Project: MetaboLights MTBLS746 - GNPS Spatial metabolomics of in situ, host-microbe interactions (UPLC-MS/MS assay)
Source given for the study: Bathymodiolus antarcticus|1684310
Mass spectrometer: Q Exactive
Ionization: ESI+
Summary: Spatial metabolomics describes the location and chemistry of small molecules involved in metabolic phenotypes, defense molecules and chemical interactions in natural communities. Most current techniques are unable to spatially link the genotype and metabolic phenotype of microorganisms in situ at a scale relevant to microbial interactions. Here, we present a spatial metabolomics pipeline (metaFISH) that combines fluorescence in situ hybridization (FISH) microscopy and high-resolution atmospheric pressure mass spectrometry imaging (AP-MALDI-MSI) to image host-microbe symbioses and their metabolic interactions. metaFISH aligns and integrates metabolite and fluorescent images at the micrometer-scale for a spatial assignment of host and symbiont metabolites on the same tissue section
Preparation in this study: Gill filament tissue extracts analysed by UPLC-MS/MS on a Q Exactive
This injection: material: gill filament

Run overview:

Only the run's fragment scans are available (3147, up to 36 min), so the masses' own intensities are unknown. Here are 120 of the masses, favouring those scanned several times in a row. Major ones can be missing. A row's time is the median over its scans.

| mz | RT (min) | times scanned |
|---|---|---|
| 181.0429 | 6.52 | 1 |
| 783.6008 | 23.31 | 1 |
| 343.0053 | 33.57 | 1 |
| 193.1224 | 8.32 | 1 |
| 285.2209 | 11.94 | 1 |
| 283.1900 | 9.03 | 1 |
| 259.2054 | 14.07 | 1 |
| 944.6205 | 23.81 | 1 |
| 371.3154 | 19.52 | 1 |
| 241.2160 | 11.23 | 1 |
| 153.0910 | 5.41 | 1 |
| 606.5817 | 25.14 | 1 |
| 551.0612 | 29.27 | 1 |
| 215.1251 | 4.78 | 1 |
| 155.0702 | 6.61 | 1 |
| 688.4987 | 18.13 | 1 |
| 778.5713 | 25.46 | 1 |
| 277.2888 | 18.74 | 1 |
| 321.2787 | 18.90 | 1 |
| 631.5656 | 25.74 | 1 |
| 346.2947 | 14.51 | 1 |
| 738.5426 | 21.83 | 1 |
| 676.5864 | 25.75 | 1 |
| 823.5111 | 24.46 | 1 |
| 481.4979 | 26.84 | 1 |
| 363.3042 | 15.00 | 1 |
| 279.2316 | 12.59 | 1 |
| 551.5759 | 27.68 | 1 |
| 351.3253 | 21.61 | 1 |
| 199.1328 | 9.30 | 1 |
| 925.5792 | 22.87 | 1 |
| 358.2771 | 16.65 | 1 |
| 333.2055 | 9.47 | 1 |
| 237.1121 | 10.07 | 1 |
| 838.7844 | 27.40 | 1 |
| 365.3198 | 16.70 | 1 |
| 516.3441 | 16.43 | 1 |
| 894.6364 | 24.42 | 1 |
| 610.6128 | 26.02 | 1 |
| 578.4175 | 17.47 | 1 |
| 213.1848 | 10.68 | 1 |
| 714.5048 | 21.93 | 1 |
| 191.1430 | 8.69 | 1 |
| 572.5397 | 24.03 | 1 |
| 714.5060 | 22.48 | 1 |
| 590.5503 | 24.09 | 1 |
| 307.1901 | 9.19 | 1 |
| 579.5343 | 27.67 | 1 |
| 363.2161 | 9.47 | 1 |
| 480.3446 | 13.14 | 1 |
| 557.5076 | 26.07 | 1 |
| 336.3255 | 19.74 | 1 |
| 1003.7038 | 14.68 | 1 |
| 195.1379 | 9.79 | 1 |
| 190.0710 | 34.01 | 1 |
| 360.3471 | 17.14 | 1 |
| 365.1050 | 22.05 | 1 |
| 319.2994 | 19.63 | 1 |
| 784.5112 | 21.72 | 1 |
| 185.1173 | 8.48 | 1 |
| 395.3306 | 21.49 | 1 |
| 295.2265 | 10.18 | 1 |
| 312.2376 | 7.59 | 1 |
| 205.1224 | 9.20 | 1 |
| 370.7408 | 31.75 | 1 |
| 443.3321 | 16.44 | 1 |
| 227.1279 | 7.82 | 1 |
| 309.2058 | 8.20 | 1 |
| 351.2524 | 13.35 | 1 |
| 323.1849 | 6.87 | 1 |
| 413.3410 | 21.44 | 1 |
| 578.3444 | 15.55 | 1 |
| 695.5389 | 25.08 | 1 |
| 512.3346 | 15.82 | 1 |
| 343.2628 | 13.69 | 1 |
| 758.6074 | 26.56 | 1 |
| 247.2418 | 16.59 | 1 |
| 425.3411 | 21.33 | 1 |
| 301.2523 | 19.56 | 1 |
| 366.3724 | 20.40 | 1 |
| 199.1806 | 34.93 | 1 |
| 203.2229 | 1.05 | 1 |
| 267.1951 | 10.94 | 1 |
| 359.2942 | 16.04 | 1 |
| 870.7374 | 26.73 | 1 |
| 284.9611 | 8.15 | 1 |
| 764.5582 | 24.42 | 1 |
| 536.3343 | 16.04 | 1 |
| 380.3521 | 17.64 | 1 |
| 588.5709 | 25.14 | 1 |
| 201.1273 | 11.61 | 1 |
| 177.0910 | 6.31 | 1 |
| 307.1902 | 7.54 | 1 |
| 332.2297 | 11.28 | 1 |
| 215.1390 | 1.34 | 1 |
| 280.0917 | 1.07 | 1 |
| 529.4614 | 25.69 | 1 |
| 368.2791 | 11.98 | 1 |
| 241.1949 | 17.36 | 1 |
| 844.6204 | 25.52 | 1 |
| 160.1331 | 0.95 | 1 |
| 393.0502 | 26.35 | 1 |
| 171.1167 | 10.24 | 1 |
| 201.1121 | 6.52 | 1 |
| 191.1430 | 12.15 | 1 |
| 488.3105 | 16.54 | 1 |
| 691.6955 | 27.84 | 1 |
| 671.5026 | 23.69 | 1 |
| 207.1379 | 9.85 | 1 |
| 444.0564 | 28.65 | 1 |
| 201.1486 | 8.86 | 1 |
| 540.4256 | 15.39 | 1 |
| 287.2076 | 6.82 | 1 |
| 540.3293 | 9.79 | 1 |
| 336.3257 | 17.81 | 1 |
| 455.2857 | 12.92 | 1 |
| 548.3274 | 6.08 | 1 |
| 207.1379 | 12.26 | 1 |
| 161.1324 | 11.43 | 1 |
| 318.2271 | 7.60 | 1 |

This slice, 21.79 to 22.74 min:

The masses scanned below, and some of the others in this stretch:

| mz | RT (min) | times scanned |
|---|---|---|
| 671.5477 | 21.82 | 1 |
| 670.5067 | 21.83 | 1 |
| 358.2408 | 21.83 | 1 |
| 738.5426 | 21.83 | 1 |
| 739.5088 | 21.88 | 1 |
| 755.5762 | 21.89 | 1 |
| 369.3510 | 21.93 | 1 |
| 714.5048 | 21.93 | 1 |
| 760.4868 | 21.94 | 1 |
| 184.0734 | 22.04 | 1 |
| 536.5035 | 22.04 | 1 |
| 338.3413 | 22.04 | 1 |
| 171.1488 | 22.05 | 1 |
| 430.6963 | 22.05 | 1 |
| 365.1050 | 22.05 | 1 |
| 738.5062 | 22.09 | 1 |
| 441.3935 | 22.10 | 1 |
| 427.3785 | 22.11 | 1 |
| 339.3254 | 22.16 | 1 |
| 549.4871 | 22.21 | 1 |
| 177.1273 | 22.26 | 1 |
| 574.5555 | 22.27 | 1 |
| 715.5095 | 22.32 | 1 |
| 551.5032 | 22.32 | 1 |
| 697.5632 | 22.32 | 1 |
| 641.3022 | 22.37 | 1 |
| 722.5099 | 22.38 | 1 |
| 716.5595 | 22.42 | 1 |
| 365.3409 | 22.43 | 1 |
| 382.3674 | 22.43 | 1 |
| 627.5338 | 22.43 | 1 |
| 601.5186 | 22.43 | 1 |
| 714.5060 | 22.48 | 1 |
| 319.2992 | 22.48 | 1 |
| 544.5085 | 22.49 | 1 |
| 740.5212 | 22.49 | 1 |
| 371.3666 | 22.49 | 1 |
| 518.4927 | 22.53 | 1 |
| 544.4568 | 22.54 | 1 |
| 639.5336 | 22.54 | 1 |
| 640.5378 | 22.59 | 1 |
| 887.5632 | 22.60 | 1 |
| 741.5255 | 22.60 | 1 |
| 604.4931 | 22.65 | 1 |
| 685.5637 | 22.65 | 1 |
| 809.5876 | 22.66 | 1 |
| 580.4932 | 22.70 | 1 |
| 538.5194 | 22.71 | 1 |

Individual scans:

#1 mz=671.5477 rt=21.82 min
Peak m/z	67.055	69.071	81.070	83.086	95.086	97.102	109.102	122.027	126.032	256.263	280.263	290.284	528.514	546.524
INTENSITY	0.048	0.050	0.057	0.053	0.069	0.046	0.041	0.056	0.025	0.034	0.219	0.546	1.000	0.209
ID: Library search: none. No confident formula. Low-mass fragments fit 95.086 C7H11+, 83.086 C6H11+, 81.070 C6H9+, 69.071 C5H9+.

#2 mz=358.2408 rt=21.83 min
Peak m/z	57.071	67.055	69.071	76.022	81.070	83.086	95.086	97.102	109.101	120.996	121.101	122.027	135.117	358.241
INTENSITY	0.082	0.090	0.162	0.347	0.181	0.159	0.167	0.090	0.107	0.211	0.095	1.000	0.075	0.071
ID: Level 3: related to the [M+H-H2O]+ ion of 3-hydroxyhexadecanoyl serine, CCCCCCCCCCCCCC(O)CC(=O)NC(CO)C(=O)O, with +S -O (+15.9772 Da). Ion formula C19H36NO3S+. The link is tentative.
Peaks:
358.241 C19H36NO3S+ precursor
135.117 C10H15+
122.027 C3H8NO2S+
109.101 C8H13+
97.102 C7H13+
95.086 C7H11+
83.086 C6H11+
81.070 C6H9+
76.022 C2H6NS+
69.071 C5H9+
67.055 C5H7+
57.071 C4H9+

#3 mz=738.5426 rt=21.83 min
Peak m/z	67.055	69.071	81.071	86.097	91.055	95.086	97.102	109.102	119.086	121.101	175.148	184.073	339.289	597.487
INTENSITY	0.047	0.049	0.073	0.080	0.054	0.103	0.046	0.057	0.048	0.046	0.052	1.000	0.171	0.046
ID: Likely the lipid PC O-34:5 (C42H76NO7P, [M+H]+).
Peaks:
597.487 C32H70O7P+
184.073 C5H15NO4P+
175.148 C13H19+
119.086 C9H11+
109.102 C8H13+
97.102 C7H13+
95.086 C7H11+
91.055 C7H7+
86.097 C5H12N+
81.071 C6H9+
69.071 C5H9+
67.055 C5H7+

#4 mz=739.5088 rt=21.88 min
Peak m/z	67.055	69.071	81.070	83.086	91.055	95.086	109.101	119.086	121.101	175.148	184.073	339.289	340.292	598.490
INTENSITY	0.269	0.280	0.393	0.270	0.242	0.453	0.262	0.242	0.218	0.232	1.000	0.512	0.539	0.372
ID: Ion formula probably C41H73NO8P+. Class: Glycerophospholipids. What was isolated is the M+1 isotope of that ion.

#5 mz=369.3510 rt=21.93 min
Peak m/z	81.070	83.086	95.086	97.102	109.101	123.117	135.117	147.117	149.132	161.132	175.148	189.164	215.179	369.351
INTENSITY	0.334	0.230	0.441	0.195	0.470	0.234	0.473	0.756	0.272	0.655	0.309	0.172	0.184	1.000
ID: The ion is C27H45+. Class: Steroids and steroid derivatives.
Peaks:
369.351 C27H45+ precursor
215.179 C16H23+
189.164 C14H21+
175.148 C13H19+
161.132 C12H17+
149.132 C11H17+
147.117 C11H15+
135.117 C10H15+
123.117 C9H15+
109.101 C8H13+
97.102 C7H13+
95.086 C7H11+
83.086 C6H11+
81.070 C6H9+

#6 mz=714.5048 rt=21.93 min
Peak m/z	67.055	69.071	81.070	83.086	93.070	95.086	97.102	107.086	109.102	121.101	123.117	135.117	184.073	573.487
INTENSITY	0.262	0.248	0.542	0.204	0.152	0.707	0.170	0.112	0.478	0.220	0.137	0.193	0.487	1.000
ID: The ion is C39H73NO8P+. Class: Glycerophospholipids.
Peaks:
184.073 C5H15NO4P+
135.117 C10H15+
123.117 C9H15+
109.102 C8H13+
107.086 C8H11+
97.102 C7H13+
95.086 C7H11+
93.070 C7H9+
83.086 C6H11+
81.070 C6H9+
69.071 C5H9+
67.055 C5H7+

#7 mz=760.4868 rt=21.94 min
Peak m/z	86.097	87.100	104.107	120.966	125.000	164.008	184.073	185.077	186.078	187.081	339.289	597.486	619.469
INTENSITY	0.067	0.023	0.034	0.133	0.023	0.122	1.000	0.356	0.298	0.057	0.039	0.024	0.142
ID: Ion formula probably C41H72NNaO8P+. Class: Glycerophospholipids.
Peaks:
164.008 C2H8NNaO4P+
86.097 C5H12N+

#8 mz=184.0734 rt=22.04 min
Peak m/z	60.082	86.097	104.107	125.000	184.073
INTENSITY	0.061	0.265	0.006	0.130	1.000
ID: The ion is C5H15NO4P+. May be an in-source fragment.
Peaks:
184.073 C5H15NO4P+ precursor
125.000 C2H6O4P+
86.097 C5H12N+
60.082 C3H10N+

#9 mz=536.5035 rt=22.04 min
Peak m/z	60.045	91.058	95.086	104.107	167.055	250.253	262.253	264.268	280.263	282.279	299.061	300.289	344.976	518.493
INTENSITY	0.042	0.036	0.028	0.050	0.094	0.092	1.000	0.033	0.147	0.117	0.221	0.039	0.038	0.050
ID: The ion is C34H66NO3+.

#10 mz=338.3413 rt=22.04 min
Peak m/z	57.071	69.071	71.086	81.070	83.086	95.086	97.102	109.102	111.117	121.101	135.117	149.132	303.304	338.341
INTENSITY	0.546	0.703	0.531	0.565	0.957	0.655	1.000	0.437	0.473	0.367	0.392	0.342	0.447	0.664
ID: Ion C22H44NO+, likely [M+H]+ of C22H43NO; structure open. Class: Fatty Acyls.
Peaks:
338.341 C22H44NO+ precursor
149.132 C11H17+
135.117 C10H15+
111.117 C8H15+
109.102 C8H13+
97.102 C7H13+
95.086 C7H11+
83.086 C6H11+
81.070 C6H9+
71.086 C5H11+
69.071 C5H9+
57.071 C4H9+

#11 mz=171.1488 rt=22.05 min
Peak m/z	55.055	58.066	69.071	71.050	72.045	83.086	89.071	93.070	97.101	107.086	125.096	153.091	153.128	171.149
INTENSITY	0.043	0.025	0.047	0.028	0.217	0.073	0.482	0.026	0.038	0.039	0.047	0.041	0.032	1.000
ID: [M+H]+ of C9H18N2O; a weak lead is 3-Cyclohexyl-1,1-dimethylurea, CN(C)C(=O)NC1CCCCC1 or something close to it.
Structure candidates for C9H18N2O [M+H]+, most likely first:
3-Cyclohexyl-1,1-dimethylurea, CN(C)C(=O)NC1CCCCC1, p=0.30
something else, p=0.70
Peaks:
171.149 C9H19N2O+ precursor
125.096 C8H13O+
107.086 C8H11+
97.101 C7H13+
93.070 C7H9+
89.071 C3H9N2O+
83.086 C6H11+
72.045 C3H6NO+
71.050 C4H7O+
69.071 C5H9+
58.066 C3H8N+
55.055 C4H7+

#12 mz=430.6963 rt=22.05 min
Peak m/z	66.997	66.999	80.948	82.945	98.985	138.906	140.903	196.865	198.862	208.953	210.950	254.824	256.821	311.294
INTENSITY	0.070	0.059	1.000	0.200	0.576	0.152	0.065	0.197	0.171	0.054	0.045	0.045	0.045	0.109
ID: Likely inorganic or metal-containing ion.

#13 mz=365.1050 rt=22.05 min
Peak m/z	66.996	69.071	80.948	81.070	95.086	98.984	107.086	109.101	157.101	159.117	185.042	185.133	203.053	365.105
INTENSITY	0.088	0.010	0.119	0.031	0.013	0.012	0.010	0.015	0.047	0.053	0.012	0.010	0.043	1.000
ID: Ion formula probably C12H22NaO11+.
Peaks:
365.105 C12H22NaO11+ precursor
203.053 C6H12NaO6+
185.042 C6H10NaO5+
109.101 C8H13+
107.086 C8H11+
95.086 C7H11+
81.070 C6H9+
69.071 C5H9+

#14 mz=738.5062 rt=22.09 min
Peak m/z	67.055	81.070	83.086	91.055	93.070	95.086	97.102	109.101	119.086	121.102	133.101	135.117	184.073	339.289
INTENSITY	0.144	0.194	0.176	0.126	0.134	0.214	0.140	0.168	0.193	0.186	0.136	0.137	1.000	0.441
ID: The ion is C41H73NO8P+.
Peaks:
184.073 C5H15NO4P+
135.117 C10H15+
133.101 C10H13+
119.086 C9H11+
109.101 C8H13+
97.102 C7H13+
95.086 C7H11+
93.070 C7H9+
91.055 C7H7+
83.086 C6H11+
81.070 C6H9+
67.055 C5H7+

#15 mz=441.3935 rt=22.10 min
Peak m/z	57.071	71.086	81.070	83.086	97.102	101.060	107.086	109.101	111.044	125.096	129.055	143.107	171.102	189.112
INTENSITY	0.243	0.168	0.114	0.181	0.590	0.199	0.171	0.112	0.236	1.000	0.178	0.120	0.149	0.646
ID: Ion C27H53O4+, likely [M+H]+ of C27H52O4; structure open. Class: Fatty Acyls.
Structure candidates for C27H52O4 [M+H]+, most likely first:
9-octadecoxy-9-oxononanoic acid, CCCCCCCCCCCCCCCCCCOC(=O)CCCCCCCC(=O)O, p=0.18
dinonyl nonanedioate, CCCCCCCCCOC(=O)CCCCCCCC(=O)OCCCCCCCCC, p=0.04
CC(C)CCCCCCCCCCCCCCCOC(=O)CCCCCCCC(=O)O (in silico), p=0.03
something else, p=0.75
Peaks:
189.112 C9H17O4+
171.102 C9H15O3+
143.107 C8H15O2+
129.055 C6H9O3+
125.096 C8H13O+
111.044 C6H7O2+
109.101 C8H13+
107.086 C8H11+
101.060 C5H9O2+
97.102 C7H13+
83.086 C6H11+
81.070 C6H9+
71.086 C5H11+
57.071 C4H9+

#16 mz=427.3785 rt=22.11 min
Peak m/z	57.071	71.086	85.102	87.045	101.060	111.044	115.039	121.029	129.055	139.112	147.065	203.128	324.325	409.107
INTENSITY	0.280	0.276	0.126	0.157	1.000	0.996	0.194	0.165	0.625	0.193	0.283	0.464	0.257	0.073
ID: Ion C26H51O4+, likely [M+H]+ of C26H50O4; structure open. Class: Fatty Acyls.
Peaks:
203.128 C10H19O4+
147.065 C6H11O4+
139.112 C9H15O+
129.055 C6H9O3+
115.039 C5H7O3+
111.044 C6H7O2+
101.060 C5H9O2+
87.045 C4H7O2+
85.102 C6H13+
71.086 C5H11+
57.071 C4H9+

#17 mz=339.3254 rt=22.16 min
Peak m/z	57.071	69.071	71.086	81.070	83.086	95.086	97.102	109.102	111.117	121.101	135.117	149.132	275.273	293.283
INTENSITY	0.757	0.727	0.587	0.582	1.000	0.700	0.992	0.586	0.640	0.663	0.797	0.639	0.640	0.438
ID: Ion C22H43O2+, likely [M+H-H2O]+ of C22H44O3; structure open. Class: Fatty Acyls.
Peaks:
275.273 C20H35+
149.132 C11H17+
135.117 C10H15+
111.117 C8H15+
109.102 C8H13+
97.102 C7H13+
95.086 C7H11+
83.086 C6H11+
81.070 C6H9+
71.086 C5H11+
69.071 C5H9+
57.071 C4H9+

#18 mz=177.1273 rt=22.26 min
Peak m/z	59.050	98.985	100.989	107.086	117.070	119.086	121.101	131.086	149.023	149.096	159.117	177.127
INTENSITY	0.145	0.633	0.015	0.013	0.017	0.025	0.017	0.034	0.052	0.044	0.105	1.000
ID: The ion is C12H17O+.

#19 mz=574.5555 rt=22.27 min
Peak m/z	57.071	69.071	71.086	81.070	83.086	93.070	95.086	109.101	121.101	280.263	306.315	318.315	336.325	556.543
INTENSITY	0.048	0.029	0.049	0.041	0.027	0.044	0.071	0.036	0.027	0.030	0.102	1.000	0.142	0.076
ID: The ion is C38H72NO2+.

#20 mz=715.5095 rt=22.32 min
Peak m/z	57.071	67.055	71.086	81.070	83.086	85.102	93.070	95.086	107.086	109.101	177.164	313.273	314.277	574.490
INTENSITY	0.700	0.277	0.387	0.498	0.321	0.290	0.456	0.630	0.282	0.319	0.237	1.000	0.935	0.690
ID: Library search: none. No confident formula. Low-mass fragments fit 109.101 C8H13+, 107.086 C8H11+, 95.086 C7H11+, 93.070 C7H9+, 85.102 C6H13+, 83.086 C6H11+, 81.070 C6H9+, 71.086 C5H11+.

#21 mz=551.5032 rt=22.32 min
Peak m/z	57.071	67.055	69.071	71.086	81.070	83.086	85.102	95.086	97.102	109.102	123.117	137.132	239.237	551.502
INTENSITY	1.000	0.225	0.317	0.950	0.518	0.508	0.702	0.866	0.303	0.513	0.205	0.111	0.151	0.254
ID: Ion formula probably C35H67O4+.
Peaks:
551.502 C35H67O4+ precursor
239.237 C16H31O+
137.132 C10H17+
123.117 C9H15+
109.102 C8H13+
97.102 C7H13+
95.086 C7H11+
85.102 C6H13+
83.086 C6H11+
81.070 C6H9+
71.086 C5H11+
69.071 C5H9+
67.055 C5H7+
57.071 C4H9+

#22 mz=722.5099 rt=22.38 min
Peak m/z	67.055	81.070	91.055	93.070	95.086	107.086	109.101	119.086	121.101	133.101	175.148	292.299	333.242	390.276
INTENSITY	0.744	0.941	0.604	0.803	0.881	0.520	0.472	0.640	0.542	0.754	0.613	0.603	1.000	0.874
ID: Ion formula probably C41H73NO7P+. This ion alone may not settle the call.
Peaks:
390.276 C20H41NO4P+
175.148 C13H19+
133.101 C10H13+
119.086 C9H11+
109.101 C8H13+
107.086 C8H11+
95.086 C7H11+
93.070 C7H9+
91.055 C7H7+
81.070 C6H9+
67.055 C5H7+

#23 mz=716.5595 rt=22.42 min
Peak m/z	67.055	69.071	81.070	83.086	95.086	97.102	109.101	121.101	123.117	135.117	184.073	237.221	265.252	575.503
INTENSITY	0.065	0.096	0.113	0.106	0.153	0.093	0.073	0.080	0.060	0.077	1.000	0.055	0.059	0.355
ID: ether phosphatidylcholine; PC O-32:2; C40H78NO7P; [M+H]+.
Peaks:
265.252 C18H33O+
237.221 C16H29O+
184.073 C5H15NO4P+
135.117 C10H15+
123.117 C9H15+
109.101 C8H13+
97.102 C7H13+
95.086 C7H11+
83.086 C6H11+
81.070 C6H9+
69.071 C5H9+
67.055 C5H7+

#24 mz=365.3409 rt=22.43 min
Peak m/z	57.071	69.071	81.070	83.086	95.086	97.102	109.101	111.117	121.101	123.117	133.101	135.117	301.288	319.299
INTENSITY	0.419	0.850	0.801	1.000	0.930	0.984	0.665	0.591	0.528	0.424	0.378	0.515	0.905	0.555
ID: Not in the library, but it fragments like FA 18:2 ethyl ester offset by +56.0626 = +C4H8. Formula C24H44O2, [M+H]+. Most simply C4H8 more (longer chain), position undetermined. The scaffold is a hypothesis.
Peaks:
135.117 C10H15+
133.101 C10H13+
123.117 C9H15+
111.117 C8H15+
109.101 C8H13+
97.102 C7H13+
95.086 C7H11+
83.086 C6H11+
81.070 C6H9+

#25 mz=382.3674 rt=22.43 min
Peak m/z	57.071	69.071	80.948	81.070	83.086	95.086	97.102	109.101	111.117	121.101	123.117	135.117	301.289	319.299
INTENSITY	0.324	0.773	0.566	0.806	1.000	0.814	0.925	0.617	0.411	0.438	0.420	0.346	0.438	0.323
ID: Comes out with scan 24, and the two masses fit one molecule, C24H44O2, as [M+H]+ there and [M+NH4]+ here. That would make the ion C24H48NO2+.
Peaks:
135.117 C10H15+
123.117 C9H15+
111.117 C8H15+
109.101 C8H13+
97.102 C7H13+
95.086 C7H11+
83.086 C6H11+
81.070 C6H9+
69.071 C5H9+
57.071 C4H9+

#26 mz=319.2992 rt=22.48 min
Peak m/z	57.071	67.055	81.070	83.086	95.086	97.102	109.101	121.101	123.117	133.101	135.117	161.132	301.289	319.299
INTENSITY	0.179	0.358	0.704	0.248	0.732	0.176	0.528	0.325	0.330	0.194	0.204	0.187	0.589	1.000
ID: The ion is C22H39O+.
Peaks:
319.299 C22H39O+ precursor
161.132 C12H17+
135.117 C10H15+
133.101 C10H13+
123.117 C9H15+
109.101 C8H13+
97.102 C7H13+
95.086 C7H11+
83.086 C6H11+
81.070 C6H9+
67.055 C5H7+
57.071 C4H9+

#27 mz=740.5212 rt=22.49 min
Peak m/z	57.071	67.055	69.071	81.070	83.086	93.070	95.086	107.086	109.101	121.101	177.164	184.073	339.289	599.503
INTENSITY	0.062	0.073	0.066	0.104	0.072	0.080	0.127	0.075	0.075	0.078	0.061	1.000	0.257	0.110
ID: The ion is C41H75NO8P+. Class: Glycerophospholipids.
Peaks:
184.073 C5H15NO4P+
177.164 C13H21+
109.101 C8H13+
107.086 C8H11+
95.086 C7H11+
93.070 C7H9+
83.086 C6H11+
81.070 C6H9+
69.071 C5H9+
67.055 C5H7+
57.071 C4H9+

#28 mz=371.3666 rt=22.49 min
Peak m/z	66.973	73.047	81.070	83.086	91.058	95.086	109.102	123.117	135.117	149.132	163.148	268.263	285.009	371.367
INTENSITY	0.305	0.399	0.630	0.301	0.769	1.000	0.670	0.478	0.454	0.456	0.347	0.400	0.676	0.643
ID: The ion is C27H47+. Class: Steroids and steroid derivatives.
Peaks:
371.367 C27H47+ precursor
163.148 C12H19+
149.132 C11H17+
135.117 C10H15+
123.117 C9H15+
109.102 C8H13+
95.086 C7H11+
83.086 C6H11+
81.070 C6H9+

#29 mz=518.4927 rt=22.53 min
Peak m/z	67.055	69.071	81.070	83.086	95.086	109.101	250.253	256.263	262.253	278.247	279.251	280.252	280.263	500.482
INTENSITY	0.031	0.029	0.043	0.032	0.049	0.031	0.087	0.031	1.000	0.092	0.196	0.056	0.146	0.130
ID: A weak lead: Cer 34:2;O2, C34H65NO3, [M+H-H2O]+.
Peaks:
262.253 C18H32N+
250.253 C17H32N+
95.086 C7H11+
81.070 C6H9+

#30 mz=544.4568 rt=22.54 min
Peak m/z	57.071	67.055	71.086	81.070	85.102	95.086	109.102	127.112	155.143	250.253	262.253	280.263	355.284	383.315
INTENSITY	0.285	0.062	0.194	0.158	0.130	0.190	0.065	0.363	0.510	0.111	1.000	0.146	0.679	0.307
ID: The ion is C31H62NO6+. Class: Glycerolipids.
Peaks:
262.253 C18H32N+
250.253 C17H32N+
155.143 C10H19O+
127.112 C8H15O+
109.102 C8H13+
95.086 C7H11+
85.102 C6H13+
81.070 C6H9+
71.086 C5H11+
67.055 C5H7+
57.071 C4H9+

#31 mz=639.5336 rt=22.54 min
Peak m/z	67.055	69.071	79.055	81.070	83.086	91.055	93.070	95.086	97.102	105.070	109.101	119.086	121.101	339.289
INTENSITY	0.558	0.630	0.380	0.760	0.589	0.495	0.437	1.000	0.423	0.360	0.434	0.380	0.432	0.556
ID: Ion formula probably C42H71O4+.
Peaks:
119.086 C9H11+
109.101 C8H13+
105.070 C8H9+
97.102 C7H13+
95.086 C7H11+
93.070 C7H9+
91.055 C7H7+
83.086 C6H11+
81.070 C6H9+
79.055 C6H7+
69.071 C5H9+
67.055 C5H7+

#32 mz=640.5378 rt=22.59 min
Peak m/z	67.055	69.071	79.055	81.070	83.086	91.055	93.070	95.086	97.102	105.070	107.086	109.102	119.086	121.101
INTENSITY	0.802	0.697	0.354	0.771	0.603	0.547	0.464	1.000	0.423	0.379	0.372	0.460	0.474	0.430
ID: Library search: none. No confident formula. Low-mass fragments fit 119.086 C9H11+, 109.102 C8H13+, 107.086 C8H11+, 105.070 C8H9+, 97.102 C7H13+, 95.086 C7H11+, 93.070 C7H9+, 91.055 C7H7+, 83.086 C6H11+, 81.070 C6H9+, 79.055 C6H7+, 69.071 C5H9+, 67.055 C5H7+. Commonly read as 91.055 (benzyl or tropylium), though other structures fit.

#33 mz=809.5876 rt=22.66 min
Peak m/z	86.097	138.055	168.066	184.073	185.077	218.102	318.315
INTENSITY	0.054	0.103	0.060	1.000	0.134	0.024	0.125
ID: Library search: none. No confident formula. Low-mass fragments fit 168.066 C8H10NO3+, 138.055 C7H8NO2+, 86.097 C5H12N+.

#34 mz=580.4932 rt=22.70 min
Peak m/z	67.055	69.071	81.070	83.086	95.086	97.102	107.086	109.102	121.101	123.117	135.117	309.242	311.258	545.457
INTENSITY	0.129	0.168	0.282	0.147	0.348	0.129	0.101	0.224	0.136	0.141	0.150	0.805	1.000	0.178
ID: [M+NH4]+ of DG 16:1_16:2, C35H62O5 (rule-based lipid annotation).
Peaks:
545.457 C35H61O4+
135.117 C10H15+
123.117 C9H15+
109.102 C8H13+
107.086 C8H11+
97.102 C7H13+
95.086 C7H11+
83.086 C6H11+
81.070 C6H9+
69.071 C5H9+
67.055 C5H7+

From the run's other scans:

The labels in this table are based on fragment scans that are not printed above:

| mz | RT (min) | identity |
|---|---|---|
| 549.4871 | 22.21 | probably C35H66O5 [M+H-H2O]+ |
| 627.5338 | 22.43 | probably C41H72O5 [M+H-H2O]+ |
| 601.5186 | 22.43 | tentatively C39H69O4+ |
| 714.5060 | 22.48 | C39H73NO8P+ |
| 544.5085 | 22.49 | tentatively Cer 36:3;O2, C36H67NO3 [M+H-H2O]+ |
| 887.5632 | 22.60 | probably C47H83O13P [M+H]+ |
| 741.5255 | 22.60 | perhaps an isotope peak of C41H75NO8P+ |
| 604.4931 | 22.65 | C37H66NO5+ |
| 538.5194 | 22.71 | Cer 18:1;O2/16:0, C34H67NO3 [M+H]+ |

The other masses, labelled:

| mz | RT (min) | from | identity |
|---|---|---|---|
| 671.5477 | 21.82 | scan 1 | unassigned |
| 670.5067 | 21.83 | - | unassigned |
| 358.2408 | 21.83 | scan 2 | C19H36NO3S+ |
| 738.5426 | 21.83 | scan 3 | likely PC O-34:5, C42H76NO7P [M+H]+ |
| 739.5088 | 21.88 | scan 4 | perhaps an isotope peak of C41H73NO8P+ |
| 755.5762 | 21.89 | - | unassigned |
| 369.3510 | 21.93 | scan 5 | C27H45+ |
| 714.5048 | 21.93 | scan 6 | C39H73NO8P+ |
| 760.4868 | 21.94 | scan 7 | tentatively C41H72NNaO8P+ |
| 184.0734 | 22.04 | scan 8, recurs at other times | C5H15NO4P+ (perhaps background, or a peak's tail) |
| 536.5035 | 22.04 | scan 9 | probably C34H66NO3+ |
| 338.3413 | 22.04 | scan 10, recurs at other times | probably C22H43NO [M+H]+ (perhaps background, or a peak's tail) |
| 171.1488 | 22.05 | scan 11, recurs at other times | tentatively 3-Cyclohexyl-1,1-dimethylurea or an isomer, C9H18N2O [M+H]+ (perhaps background, or a peak's tail) |
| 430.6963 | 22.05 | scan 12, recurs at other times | probably an inorganic or metal-containing ion (perhaps background, or a peak's tail) |
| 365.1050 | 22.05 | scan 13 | tentatively C12H22NaO11+ |
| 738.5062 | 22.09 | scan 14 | C41H73NO8P+ |
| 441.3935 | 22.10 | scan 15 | probably C27H52O4 [M+H]+ |
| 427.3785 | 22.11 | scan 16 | probably C26H50O4 [M+H]+ |
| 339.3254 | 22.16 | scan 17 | probably C22H44O3 [M+H-H2O]+ |
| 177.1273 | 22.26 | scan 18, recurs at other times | probably C12H17O+ (perhaps background, or a peak's tail) |
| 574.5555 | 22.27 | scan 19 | probably C38H72NO2+ |
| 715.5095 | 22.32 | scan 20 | unassigned |
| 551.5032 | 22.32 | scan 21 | tentatively C35H67O4+ |
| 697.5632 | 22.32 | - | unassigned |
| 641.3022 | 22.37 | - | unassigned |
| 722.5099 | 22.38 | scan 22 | tentatively C41H73NO7P+ |
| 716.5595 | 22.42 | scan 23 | PC O-32:2, C40H78NO7P [M+H]+ |
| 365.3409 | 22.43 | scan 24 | probably C24H44O2 [M+H]+ |
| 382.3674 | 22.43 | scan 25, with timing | probably [M+NH4]+ of the molecule that gives 365.3409 (C24H44O2) |
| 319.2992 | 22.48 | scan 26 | C22H39O+ |
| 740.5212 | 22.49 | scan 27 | C41H75NO8P+ |
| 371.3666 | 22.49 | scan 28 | C27H47+ |
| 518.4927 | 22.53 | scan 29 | tentatively Cer 34:2;O2, C34H65NO3 [M+H-H2O]+ |
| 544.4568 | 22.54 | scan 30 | C31H62NO6+ |
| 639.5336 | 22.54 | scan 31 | tentatively C42H71O4+ |
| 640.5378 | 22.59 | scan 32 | unassigned |
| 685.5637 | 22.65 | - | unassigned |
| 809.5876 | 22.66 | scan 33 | unassigned |
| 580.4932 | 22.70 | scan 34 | DG 16:1_16:2, C35H62O5 [M+NH4]+ |

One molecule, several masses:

- At 22.43 min, 2 masses probably come from one molecule, C24H44O2: 365.3409 [M+H]+ and 382.3674 [M+NH4]+.